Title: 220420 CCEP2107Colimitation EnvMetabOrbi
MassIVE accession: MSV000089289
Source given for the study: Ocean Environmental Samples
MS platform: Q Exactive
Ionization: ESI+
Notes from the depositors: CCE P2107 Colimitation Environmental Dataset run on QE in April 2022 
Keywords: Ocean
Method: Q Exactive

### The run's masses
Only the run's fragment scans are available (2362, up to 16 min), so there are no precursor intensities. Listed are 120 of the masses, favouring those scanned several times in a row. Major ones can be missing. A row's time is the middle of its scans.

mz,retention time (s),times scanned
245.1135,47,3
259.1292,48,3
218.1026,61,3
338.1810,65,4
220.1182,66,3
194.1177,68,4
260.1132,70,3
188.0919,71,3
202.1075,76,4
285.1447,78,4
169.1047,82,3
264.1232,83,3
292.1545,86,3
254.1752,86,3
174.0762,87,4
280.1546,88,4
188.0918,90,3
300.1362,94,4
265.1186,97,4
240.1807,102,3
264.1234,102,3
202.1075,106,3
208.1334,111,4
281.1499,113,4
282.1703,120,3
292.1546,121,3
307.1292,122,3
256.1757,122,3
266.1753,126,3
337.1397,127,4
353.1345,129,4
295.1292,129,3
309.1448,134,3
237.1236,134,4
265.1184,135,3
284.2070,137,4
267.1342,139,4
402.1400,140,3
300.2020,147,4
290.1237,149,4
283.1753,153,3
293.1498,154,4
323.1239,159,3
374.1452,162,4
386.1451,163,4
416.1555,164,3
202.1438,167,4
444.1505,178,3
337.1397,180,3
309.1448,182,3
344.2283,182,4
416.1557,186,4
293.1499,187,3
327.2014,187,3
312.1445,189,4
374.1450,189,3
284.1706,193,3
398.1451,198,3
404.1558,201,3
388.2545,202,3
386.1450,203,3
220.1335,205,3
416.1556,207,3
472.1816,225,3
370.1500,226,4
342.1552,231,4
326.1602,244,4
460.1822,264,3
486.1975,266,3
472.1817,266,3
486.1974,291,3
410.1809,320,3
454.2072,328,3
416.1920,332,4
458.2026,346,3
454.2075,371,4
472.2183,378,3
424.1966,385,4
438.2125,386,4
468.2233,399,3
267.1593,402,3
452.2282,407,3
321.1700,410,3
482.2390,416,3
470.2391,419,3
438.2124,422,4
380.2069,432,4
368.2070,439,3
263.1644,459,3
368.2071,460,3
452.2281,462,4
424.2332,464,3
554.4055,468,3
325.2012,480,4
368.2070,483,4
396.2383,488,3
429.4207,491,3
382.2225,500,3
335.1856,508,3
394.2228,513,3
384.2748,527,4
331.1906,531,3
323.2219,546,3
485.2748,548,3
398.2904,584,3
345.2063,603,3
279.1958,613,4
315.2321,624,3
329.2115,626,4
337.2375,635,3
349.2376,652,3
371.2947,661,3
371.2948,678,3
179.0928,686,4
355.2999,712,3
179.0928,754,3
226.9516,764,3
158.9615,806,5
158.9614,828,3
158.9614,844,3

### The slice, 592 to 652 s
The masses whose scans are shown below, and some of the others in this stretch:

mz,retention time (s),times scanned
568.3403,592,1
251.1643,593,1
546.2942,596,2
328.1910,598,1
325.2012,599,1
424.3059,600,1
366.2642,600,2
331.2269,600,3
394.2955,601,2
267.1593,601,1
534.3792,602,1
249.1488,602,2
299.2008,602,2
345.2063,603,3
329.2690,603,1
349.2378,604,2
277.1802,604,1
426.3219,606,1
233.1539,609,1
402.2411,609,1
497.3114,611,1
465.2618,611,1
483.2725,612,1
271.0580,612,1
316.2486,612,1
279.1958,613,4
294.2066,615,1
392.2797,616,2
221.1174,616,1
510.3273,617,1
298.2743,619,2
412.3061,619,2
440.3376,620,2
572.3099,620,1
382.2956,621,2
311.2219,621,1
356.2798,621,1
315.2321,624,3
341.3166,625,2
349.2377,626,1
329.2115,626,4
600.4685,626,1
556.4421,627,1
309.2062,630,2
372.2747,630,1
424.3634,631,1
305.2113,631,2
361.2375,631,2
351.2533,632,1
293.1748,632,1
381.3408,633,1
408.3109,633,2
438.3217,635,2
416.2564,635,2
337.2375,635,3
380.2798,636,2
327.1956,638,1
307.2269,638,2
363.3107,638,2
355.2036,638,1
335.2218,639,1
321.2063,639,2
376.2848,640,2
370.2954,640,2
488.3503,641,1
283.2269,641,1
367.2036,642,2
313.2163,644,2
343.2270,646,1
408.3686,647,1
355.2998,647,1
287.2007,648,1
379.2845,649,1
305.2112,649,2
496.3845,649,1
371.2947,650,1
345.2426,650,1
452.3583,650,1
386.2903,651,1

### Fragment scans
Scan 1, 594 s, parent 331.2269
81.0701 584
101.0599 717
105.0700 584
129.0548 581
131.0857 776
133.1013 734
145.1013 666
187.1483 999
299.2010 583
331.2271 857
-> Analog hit: FA 20:5;O | [M+H-H2O]+ | delta +30.0106 | +CH2O. Ion formula C21H31O3+. Treat the relationship as a lead only.
Peak assignments:
  81.0701: C6H9+
  105.0700: C8H9+
  131.0857: C10H11+
  133.1013: C10H13+
  145.1013: C11H13+
  187.1483: C14H19+
  331.2271: precursor

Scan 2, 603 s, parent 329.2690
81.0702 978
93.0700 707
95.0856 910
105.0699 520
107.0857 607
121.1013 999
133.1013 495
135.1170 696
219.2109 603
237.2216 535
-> The ion is C19H37O4+. Estimated probability 0.98.
Peak assignments:
  81.0702: C6H9+
  93.0700: C7H9+
  95.0856: C7H11+
  105.0699: C8H9+
  107.0857: C8H11+
  121.1013: C9H13+
  133.1013: C10H13+
  135.1170: C10H15+
  219.2109: C16H27+
  237.2216: C16H29O+

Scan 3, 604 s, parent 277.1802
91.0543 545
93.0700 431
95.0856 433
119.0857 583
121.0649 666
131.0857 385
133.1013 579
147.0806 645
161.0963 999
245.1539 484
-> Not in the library, but it fragments like 11-Ketotestosterone (CC12CCC(=O)C=C1CCC1C2C(=O)CC2(C)C(O)CCC12) offset by -26.0157 = -C2H2. That gives C17H24O3 ([M+H]+). The formula is firmer than the structure.
Peak assignments:
  91.0543: C7H7+
  93.0700: C7H9+
  95.0856: C7H11+
  119.0857: C9H11+
  121.0649: C8H9O+
  131.0857: C10H11+
  133.1013: C10H13+
  147.0806: C10H11O+
  161.0963: C11H13O+

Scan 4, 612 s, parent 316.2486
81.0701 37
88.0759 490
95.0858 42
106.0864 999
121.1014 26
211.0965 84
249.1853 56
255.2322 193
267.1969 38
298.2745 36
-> The ion is C17H34NO4+. Estimated probability 1.00.
Peak assignments:
  88.0759: C4H10NO+
  95.0858: C7H11+
  106.0864: C4H12NO2+
  249.1853: C16H25O2+
  255.2322: C16H31O2+

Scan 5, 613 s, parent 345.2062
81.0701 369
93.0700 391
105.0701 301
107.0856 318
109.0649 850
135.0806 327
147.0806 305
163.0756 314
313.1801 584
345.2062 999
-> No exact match. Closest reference: norethindrone, C#CC1(O)CCC2C3CC=C4CC(=O)CCC4C3CCC21C ([M+H]+ 299.2006), shifted by +46.0055 (+CH2O2). Likely C21H28O4, observed as [M+H]+. The link is tentative.
Peak assignments:
  81.0701: C6H9+
  93.0700: C7H9+
  105.0701: C8H9+
  107.0856: C8H11+
  109.0649: C7H9O+
  135.0806: C9H11O+
  147.0806: C10H11O+
  163.0756: C10H11O2+
  345.2062: precursor

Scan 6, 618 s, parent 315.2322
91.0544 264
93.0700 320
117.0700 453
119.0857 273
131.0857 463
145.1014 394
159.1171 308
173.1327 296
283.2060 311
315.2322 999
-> The ion is C21H31O2+. Estimated probability 1.00.
Peak assignments:
  91.0544: C7H7+
  93.0700: C7H9+
  117.0700: C9H9+
  119.0857: C9H11+
  131.0857: C10H11+
  145.1014: C11H13+
  159.1171: C12H15+
  173.1327: C13H17+
  283.2060: C20H27O+
  315.2322: precursor

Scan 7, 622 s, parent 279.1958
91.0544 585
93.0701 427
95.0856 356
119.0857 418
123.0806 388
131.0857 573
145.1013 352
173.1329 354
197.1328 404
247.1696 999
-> The ion is C17H27O3+. Estimated probability 0.99.
Peak assignments:
  91.0544: C7H7+
  93.0701: C7H9+
  95.0856: C7H11+
  119.0857: C9H11+
  123.0806: C8H11O+
  131.0857: C10H11+
  145.1013: C11H13+
  173.1329: C13H17+
  197.1328: C15H17+
  247.1696: C16H23O2+

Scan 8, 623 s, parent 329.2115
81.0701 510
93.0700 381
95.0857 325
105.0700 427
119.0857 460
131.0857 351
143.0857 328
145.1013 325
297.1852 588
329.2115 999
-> The ion is C21H29O3+. Estimated probability 1.00.
Peak assignments:
  81.0701: C6H9+
  93.0700: C7H9+
  95.0857: C7H11+
  105.0700: C8H9+
  119.0857: C9H11+
  131.0857: C10H11+
  143.0857: C11H11+
  145.1013: C11H13+
  297.1852: C20H25O2+
  329.2115: precursor

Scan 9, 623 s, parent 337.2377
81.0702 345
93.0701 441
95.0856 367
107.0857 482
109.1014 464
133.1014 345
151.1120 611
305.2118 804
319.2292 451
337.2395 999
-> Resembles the [M+H-2H2O]+ spectrum of FA 18:2;O3 (m/z 293.2111); the precursor differs by +C2H4O. Ion formula C20H33O4+. The formula is firmer than the structure.
Peak assignments:
  81.0702: C6H9+
  93.0701: C7H9+
  95.0856: C7H11+
  107.0857: C8H11+
  109.1014: C8H13+
  133.1014: C10H13+
  151.1120: C10H15O+
  337.2395: precursor

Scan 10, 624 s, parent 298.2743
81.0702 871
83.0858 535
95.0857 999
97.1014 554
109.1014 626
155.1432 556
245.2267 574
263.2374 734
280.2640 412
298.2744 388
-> The ion is C18H36NO2+. Estimated probability 1.00.
Peak assignments:
  81.0702: C6H9+
  83.0858: C6H11+
  95.0857: C7H11+
  97.1014: C7H13+
  109.1014: C8H13+
  155.1432: C10H19O+
  245.2267: C18H29+
  263.2374: C18H31O+
  280.2640: C18H34NO+
  298.2744: precursor

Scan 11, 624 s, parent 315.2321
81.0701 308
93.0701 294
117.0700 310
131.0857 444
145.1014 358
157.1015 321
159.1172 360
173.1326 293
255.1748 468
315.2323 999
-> The ion is C21H31O2+. Estimated probability 1.00.
Peak assignments:
  81.0701: C6H9+
  93.0701: C7H9+
  117.0700: C9H9+
  131.0857: C10H11+
  145.1014: C11H13+
  157.1015: C12H13+
  159.1172: C12H15+
  173.1326: C13H17+
  255.1748: C18H23O+
  315.2323: precursor

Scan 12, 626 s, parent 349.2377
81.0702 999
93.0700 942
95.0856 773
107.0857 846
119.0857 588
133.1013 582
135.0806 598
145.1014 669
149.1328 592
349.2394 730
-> Likely formula C21H32O4 ([M+H]+, ion C21H33O4+). Estimated probability 0.80.
Peak assignments:
  81.0702: C6H9+
  93.0700: C7H9+
  95.0856: C7H11+
  107.0857: C8H11+
  119.0857: C9H11+
  133.1013: C10H13+
  135.0806: C9H11O+
  145.1014: C11H13+
  149.1328: C11H17+
  349.2394: precursor

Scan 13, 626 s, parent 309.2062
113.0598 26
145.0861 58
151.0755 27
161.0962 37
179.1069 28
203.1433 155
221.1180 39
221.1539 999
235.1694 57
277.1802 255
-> The ion is C18H29O4+. Estimated probability 0.98.
Peak assignments:
  145.0861: C7H13O3+
  203.1433: C14H19O+
  221.1539: C14H21O2+
  235.1694: C15H23O2+
  277.1802: C17H25O3+

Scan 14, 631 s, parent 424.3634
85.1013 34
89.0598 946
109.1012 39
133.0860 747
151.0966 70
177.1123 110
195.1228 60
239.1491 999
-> [M+NH4]+ of C22H46O6: Laureth-5, CCCCCCCCCCCCOCCOCCOCCOCCOCCO, or an isomer much like it. Estimated probability 0.91.
Peak assignments:
  151.0966: C6H15O4+
  195.1228: C8H19O5+
  239.1491: C10H23O6+
Possible structures for C22H46O6 [M+NH4]+ (probability):
  Laureth-5, CCCCCCCCCCCCOCCOCCOCCOCCOCCO, p=48%
  something else, p=52%

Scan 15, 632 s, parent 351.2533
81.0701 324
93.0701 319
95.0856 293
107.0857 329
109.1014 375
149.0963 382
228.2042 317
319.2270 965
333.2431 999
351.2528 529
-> The ion is C21H35O4+. Estimated probability 1.00.
Peak assignments:
  81.0701: C6H9+
  93.0701: C7H9+
  95.0856: C7H11+
  107.0857: C8H11+
  109.1014: C8H13+
  149.0963: C10H13O+
  319.2270: C20H31O3+
  333.2431: C21H33O3+
  351.2528: precursor

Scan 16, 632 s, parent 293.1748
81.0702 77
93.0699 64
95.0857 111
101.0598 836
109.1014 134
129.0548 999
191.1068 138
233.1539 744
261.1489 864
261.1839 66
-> Likely formula C17H24O4 ([M+H]+, ion C17H25O4+). Estimated probability 0.98.
Peak assignments:
  81.0702: C6H9+
  93.0699: C7H9+
  95.0857: C7H11+
  101.0598: C5H9O2+
  109.1014: C8H13+
  129.0548: C6H9O3+
  191.1068: C12H15O2+
  233.1539: C15H21O2+
  261.1489: C16H21O3+
Possible structures for C17H24O4 [M+H]+ (probability):
  COC(=O)CCCC(=O)c1cc(C(C)C)c(OC)cc1C, p=11%
  methyl 5-(4-ethoxy-2,3,6-trimethylphenyl)-5-oxopentanoate, CCOc1cc(C)c(C(=O)CCCC(=O)OC)c(C)c1C, p=6%
  something else, p=83%

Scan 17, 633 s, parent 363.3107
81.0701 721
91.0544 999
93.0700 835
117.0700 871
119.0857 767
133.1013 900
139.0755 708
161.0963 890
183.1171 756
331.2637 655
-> The ion is C20H43O5+. Another ion of the same compound would help confirm this. Estimated probability 0.94.
Peak assignments:
  81.0701: C6H9+
  91.0544: C7H7+
  93.0700: C7H9+
  117.0700: C9H9+
  119.0857: C9H11+
  133.1013: C10H13+
  139.0755: C8H11O2+

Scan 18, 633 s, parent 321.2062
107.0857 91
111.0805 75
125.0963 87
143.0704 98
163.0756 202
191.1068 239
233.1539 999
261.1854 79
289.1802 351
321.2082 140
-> The ion is C19H29O4+. Estimated probability 0.99.
Peak assignments:
  107.0857: C8H11+
  111.0805: C7H11O+
  125.0963: C8H13O+
  143.0704: C7H11O3+
  163.0756: C10H11O2+
  191.1068: C12H15O2+
  233.1539: C15H21O2+
  261.1854: C17H25O2+
  289.1802: C18H25O3+
  321.2082: precursor

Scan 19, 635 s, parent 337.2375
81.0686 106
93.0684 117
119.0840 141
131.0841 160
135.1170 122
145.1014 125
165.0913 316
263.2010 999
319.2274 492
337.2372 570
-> The ion is C20H33O4+. Estimated probability 0.99.
Peak assignments:
  135.1170: C10H15+
  145.1014: C11H13+
  165.0913: C10H13O2+
  263.2010: C17H27O2+
  319.2274: C20H31O3+
  337.2372: precursor

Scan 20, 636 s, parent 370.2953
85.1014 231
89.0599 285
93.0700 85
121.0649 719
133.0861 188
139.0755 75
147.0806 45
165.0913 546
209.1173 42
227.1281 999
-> Likely formula C21H36O4 ([M+NH4]+, ion C21H40NO4+). Estimated probability 0.99.
Peak assignments:
  85.1014: C6H13+
  93.0700: C7H9+
  121.0649: C8H9O+
  139.0755: C8H11O2+
  147.0806: C10H11O+
  165.0913: C10H13O2+
  227.1281: C12H19O4+
Possible structures for C21H36O4 [M+NH4]+ (probability):
  CCCCCCC(C)(C)c1ccc(OCCOCCOCCO)cc1, p=29%
  something else, p=71%

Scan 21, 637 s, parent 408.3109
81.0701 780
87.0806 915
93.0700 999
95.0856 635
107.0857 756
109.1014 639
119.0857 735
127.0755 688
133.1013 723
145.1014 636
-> The ion is C24H42NO4+. Estimated probability 1.00.
Peak assignments:
  81.0701: C6H9+
  87.0806: C5H11O+
  93.0700: C7H9+
  95.0856: C7H11+
  107.0857: C8H11+
  109.1014: C8H13+
  119.0857: C9H11+
  127.0755: C7H11O2+
  133.1013: C10H13+
  145.1014: C11H13+

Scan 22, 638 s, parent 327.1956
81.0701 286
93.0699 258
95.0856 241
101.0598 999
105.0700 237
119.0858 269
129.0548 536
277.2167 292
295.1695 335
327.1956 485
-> The ion is C21H27O3+. Estimated probability 1.00.
Peak assignments:
  81.0701: C6H9+
  93.0699: C7H9+
  95.0856: C7H11+
  101.0598: C5H9O2+
  105.0700: C8H9+
  119.0858: C9H11+
  129.0548: C6H9O3+
  295.1695: C20H23O2+
  327.1956: precursor

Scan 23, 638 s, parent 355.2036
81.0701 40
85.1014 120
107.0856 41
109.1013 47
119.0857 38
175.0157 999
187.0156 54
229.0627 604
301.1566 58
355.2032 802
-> Likely formula C19H31O4P ([M+H]+, ion C19H32O4P+). Estimated probability 0.91. Class: Organic phosphoric acids and derivatives.
Peak assignments:
  85.1014: C6H13+
  107.0856: C8H11+
  109.1013: C8H13+
  175.0157: C6H8O4P+
  187.0156: C7H8O4P+
  229.0627: C10H14O4P+
  301.1566: C15H26O4P+
  355.2032: precursor

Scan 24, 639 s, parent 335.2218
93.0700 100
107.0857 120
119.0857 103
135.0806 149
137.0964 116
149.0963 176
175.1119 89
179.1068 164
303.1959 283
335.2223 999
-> The ion is C20H31O4+. Estimated probability 1.00.
Peak assignments:
  93.0700: C7H9+
  107.0857: C8H11+
  119.0857: C9H11+
  135.0806: C9H11O+
  137.0964: C9H13O+
  149.0963: C10H13O+
  175.1119: C12H15O+
  179.1068: C11H15O2+
  303.1959: C19H27O3+
  335.2223: precursor

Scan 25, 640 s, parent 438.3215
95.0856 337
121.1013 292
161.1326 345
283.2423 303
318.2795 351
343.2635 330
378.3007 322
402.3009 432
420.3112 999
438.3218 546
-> The ion is C25H44NO5+. Estimated probability 0.99.
Peak assignments:
  95.0856: C7H11+
  121.1013: C9H13+
  161.1326: C12H17+
  318.2795: C21H36NO+
  343.2635: C23H35O2+
  378.3007: C23H40NO3+
  402.3009: C25H40NO3+
  420.3112: C25H42NO4+
  438.3218: precursor

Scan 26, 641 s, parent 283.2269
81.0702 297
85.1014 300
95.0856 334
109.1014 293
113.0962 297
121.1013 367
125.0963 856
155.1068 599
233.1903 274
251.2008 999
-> The ion is C17H31O3+. Estimated probability 1.00.
Peak assignments:
  81.0702: C6H9+
  85.1014: C6H13+
  95.0856: C7H11+
  109.1014: C8H13+
  113.0962: C7H13O+
  121.1013: C9H13+
  125.0963: C8H13O+
  155.1068: C9H15O2+
  233.1903: C16H25O+
  251.2008: C16H27O2+

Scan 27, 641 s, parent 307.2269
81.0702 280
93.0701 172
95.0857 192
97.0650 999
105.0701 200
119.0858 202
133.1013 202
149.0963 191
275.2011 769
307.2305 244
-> The ion is C19H31O3+. Estimated probability 1.00.
Peak assignments:
  81.0702: C6H9+
  93.0701: C7H9+
  95.0857: C7H11+
  97.0650: C6H9O+
  105.0701: C8H9+
  119.0858: C9H11+
  133.1013: C10H13+
  149.0963: C10H13O+
  275.2011: C18H27O2+
  307.2305: precursor

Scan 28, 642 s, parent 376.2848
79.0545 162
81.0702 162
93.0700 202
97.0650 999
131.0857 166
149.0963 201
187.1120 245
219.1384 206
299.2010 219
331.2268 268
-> The ion is C23H38NO3+. Estimated probability 0.99.
Peak assignments:
  79.0545: C6H7+
  81.0702: C6H9+
  93.0700: C7H9+
  97.0650: C6H9O+
  131.0857: C10H11+
  149.0963: C10H13O+
  187.1120: C13H15O+
  219.1384: C14H19O2+
  299.2010: C20H27O2+
  331.2268: C21H31O3+

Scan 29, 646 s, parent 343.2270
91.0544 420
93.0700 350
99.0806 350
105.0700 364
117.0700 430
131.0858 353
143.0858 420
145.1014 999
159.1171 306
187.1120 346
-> The ion is C22H31O3+. Estimated probability 1.00.
Peak assignments:
  91.0544: C7H7+
  93.0700: C7H9+
  99.0806: C6H11O+
  105.0700: C8H9+
  117.0700: C9H9+
  131.0858: C10H11+
  143.0858: C11H11+
  145.1014: C11H13+
  159.1171: C12H15+
  187.1120: C13H15O+

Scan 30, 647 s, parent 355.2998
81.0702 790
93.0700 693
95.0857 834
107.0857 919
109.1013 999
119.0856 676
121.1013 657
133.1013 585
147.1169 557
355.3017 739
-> The ion is C25H39O+. Estimated probability 0.99.
Peak assignments:
  81.0702: C6H9+
  93.0700: C7H9+
  95.0857: C7H11+
  107.0857: C8H11+
  109.1013: C8H13+
  119.0856: C9H11+
  121.1013: C9H13+
  133.1013: C10H13+
  147.1169: C11H15+
  355.3017: precursor

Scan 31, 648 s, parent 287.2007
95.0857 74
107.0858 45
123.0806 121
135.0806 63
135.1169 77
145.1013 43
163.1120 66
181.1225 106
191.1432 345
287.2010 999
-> The ion is C19H27O2+. Estimated probability 1.00.
Peak assignments:
  95.0857: C7H11+
  107.0858: C8H11+
  123.0806: C8H11O+
  135.0806: C9H11O+
  135.1169: C10H15+
  145.1013: C11H13+
  163.1120: C11H15O+
  181.1225: C11H17O2+
  191.1432: C13H19O+
  287.2010: precursor

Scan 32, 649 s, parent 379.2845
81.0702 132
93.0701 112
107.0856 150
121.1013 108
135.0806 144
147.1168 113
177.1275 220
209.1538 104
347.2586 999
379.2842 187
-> The ion is C23H39O4+. Estimated probability 0.99.
Peak assignments:
  81.0702: C6H9+
  93.0701: C7H9+
  107.0856: C8H11+
  121.1013: C9H13+
  135.0806: C9H11O+
  147.1168: C11H15+
  177.1275: C12H17O+
  209.1538: C13H21O2+
  347.2586: C22H35O3+
  379.2842: precursor

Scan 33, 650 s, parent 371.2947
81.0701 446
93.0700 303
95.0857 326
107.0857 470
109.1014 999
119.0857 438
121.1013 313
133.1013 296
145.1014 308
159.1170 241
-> The ion is C25H39O2+. Estimated probability 1.00.
Peak assignments:
  81.0701: C6H9+
  93.0700: C7H9+
  95.0857: C7H11+
  107.0857: C8H11+
  109.1014: C8H13+
  119.0857: C9H11+
  121.1013: C9H13+
  133.1013: C10H13+
  145.1014: C11H13+
  159.1170: C12H15+

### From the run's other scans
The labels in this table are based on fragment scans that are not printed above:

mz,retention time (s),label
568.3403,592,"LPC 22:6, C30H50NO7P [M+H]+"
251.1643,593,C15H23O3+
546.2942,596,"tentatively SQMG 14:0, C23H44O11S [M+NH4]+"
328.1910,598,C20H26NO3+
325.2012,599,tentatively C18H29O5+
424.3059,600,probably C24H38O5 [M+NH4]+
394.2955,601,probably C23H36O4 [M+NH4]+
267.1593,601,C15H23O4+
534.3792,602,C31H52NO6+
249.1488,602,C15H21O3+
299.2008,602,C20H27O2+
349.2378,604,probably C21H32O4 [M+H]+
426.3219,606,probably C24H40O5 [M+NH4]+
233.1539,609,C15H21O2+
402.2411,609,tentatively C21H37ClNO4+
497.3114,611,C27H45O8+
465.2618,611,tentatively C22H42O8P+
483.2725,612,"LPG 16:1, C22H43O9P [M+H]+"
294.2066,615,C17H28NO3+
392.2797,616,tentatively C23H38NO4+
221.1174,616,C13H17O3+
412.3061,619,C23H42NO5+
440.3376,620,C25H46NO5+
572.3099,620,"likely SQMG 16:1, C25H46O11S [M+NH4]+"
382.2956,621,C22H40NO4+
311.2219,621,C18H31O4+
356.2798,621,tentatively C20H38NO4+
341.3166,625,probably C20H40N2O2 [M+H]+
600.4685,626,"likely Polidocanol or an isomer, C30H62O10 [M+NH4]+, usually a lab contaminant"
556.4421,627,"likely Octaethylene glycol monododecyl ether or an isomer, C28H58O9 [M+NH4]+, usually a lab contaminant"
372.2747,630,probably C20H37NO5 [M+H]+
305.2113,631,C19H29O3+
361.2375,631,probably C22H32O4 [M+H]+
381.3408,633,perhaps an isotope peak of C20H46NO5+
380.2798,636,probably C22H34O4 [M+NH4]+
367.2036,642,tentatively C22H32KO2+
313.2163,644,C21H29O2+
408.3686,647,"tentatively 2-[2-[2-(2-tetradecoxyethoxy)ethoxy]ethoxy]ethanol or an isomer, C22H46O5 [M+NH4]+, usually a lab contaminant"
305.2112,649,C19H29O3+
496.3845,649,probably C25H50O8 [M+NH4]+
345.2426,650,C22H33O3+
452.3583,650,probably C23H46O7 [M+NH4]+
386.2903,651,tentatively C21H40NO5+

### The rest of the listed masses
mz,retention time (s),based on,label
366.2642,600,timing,probably [M+NH4]+ of the molecule that gives 349.2378 (C21H32O4)
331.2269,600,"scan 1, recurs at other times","C21H31O3+ (perhaps background, or a peak's tail)"
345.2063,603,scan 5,probably C21H28O4 [M+H]+
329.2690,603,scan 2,C19H37O4+
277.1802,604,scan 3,probably C17H24O3 [M+H]+
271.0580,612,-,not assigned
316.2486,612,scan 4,C17H34NO4+
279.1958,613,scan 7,C17H27O3+
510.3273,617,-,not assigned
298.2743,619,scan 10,C18H36NO2+
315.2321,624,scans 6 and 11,C21H31O2+
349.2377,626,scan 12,probably C21H32O4 [M+H]+
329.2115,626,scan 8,C21H29O3+
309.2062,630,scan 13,C18H29O4+
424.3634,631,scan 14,"Laureth-5 or an isomer, C22H46O6 [M+NH4]+, usually a lab contaminant"
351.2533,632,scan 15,C21H35O4+
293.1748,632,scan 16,probably C17H24O4 [M+H]+
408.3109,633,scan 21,C24H42NO4+
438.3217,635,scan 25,C25H44NO5+
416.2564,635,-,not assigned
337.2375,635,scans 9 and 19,C20H33O4+
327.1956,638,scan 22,C21H27O3+
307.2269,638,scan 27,C19H31O3+
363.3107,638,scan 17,probably C20H43O5+
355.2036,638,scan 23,probably C19H31O4P [M+H]+
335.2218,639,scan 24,C20H31O4+
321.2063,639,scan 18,C19H29O4+
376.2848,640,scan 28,C23H38NO3+
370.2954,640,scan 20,probably C21H36O4 [M+NH4]+
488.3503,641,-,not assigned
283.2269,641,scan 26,C17H31O3+
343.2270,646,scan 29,C22H31O3+
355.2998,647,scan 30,C25H39O+
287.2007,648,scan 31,C19H27O2+
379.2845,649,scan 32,C23H39O4+
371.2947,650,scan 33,C25H39O2+

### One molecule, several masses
- At 604 s, 2 masses probably come from one molecule, C21H32O4: 349.2378 [M+H]+ and 366.2642 [M+NH4]+.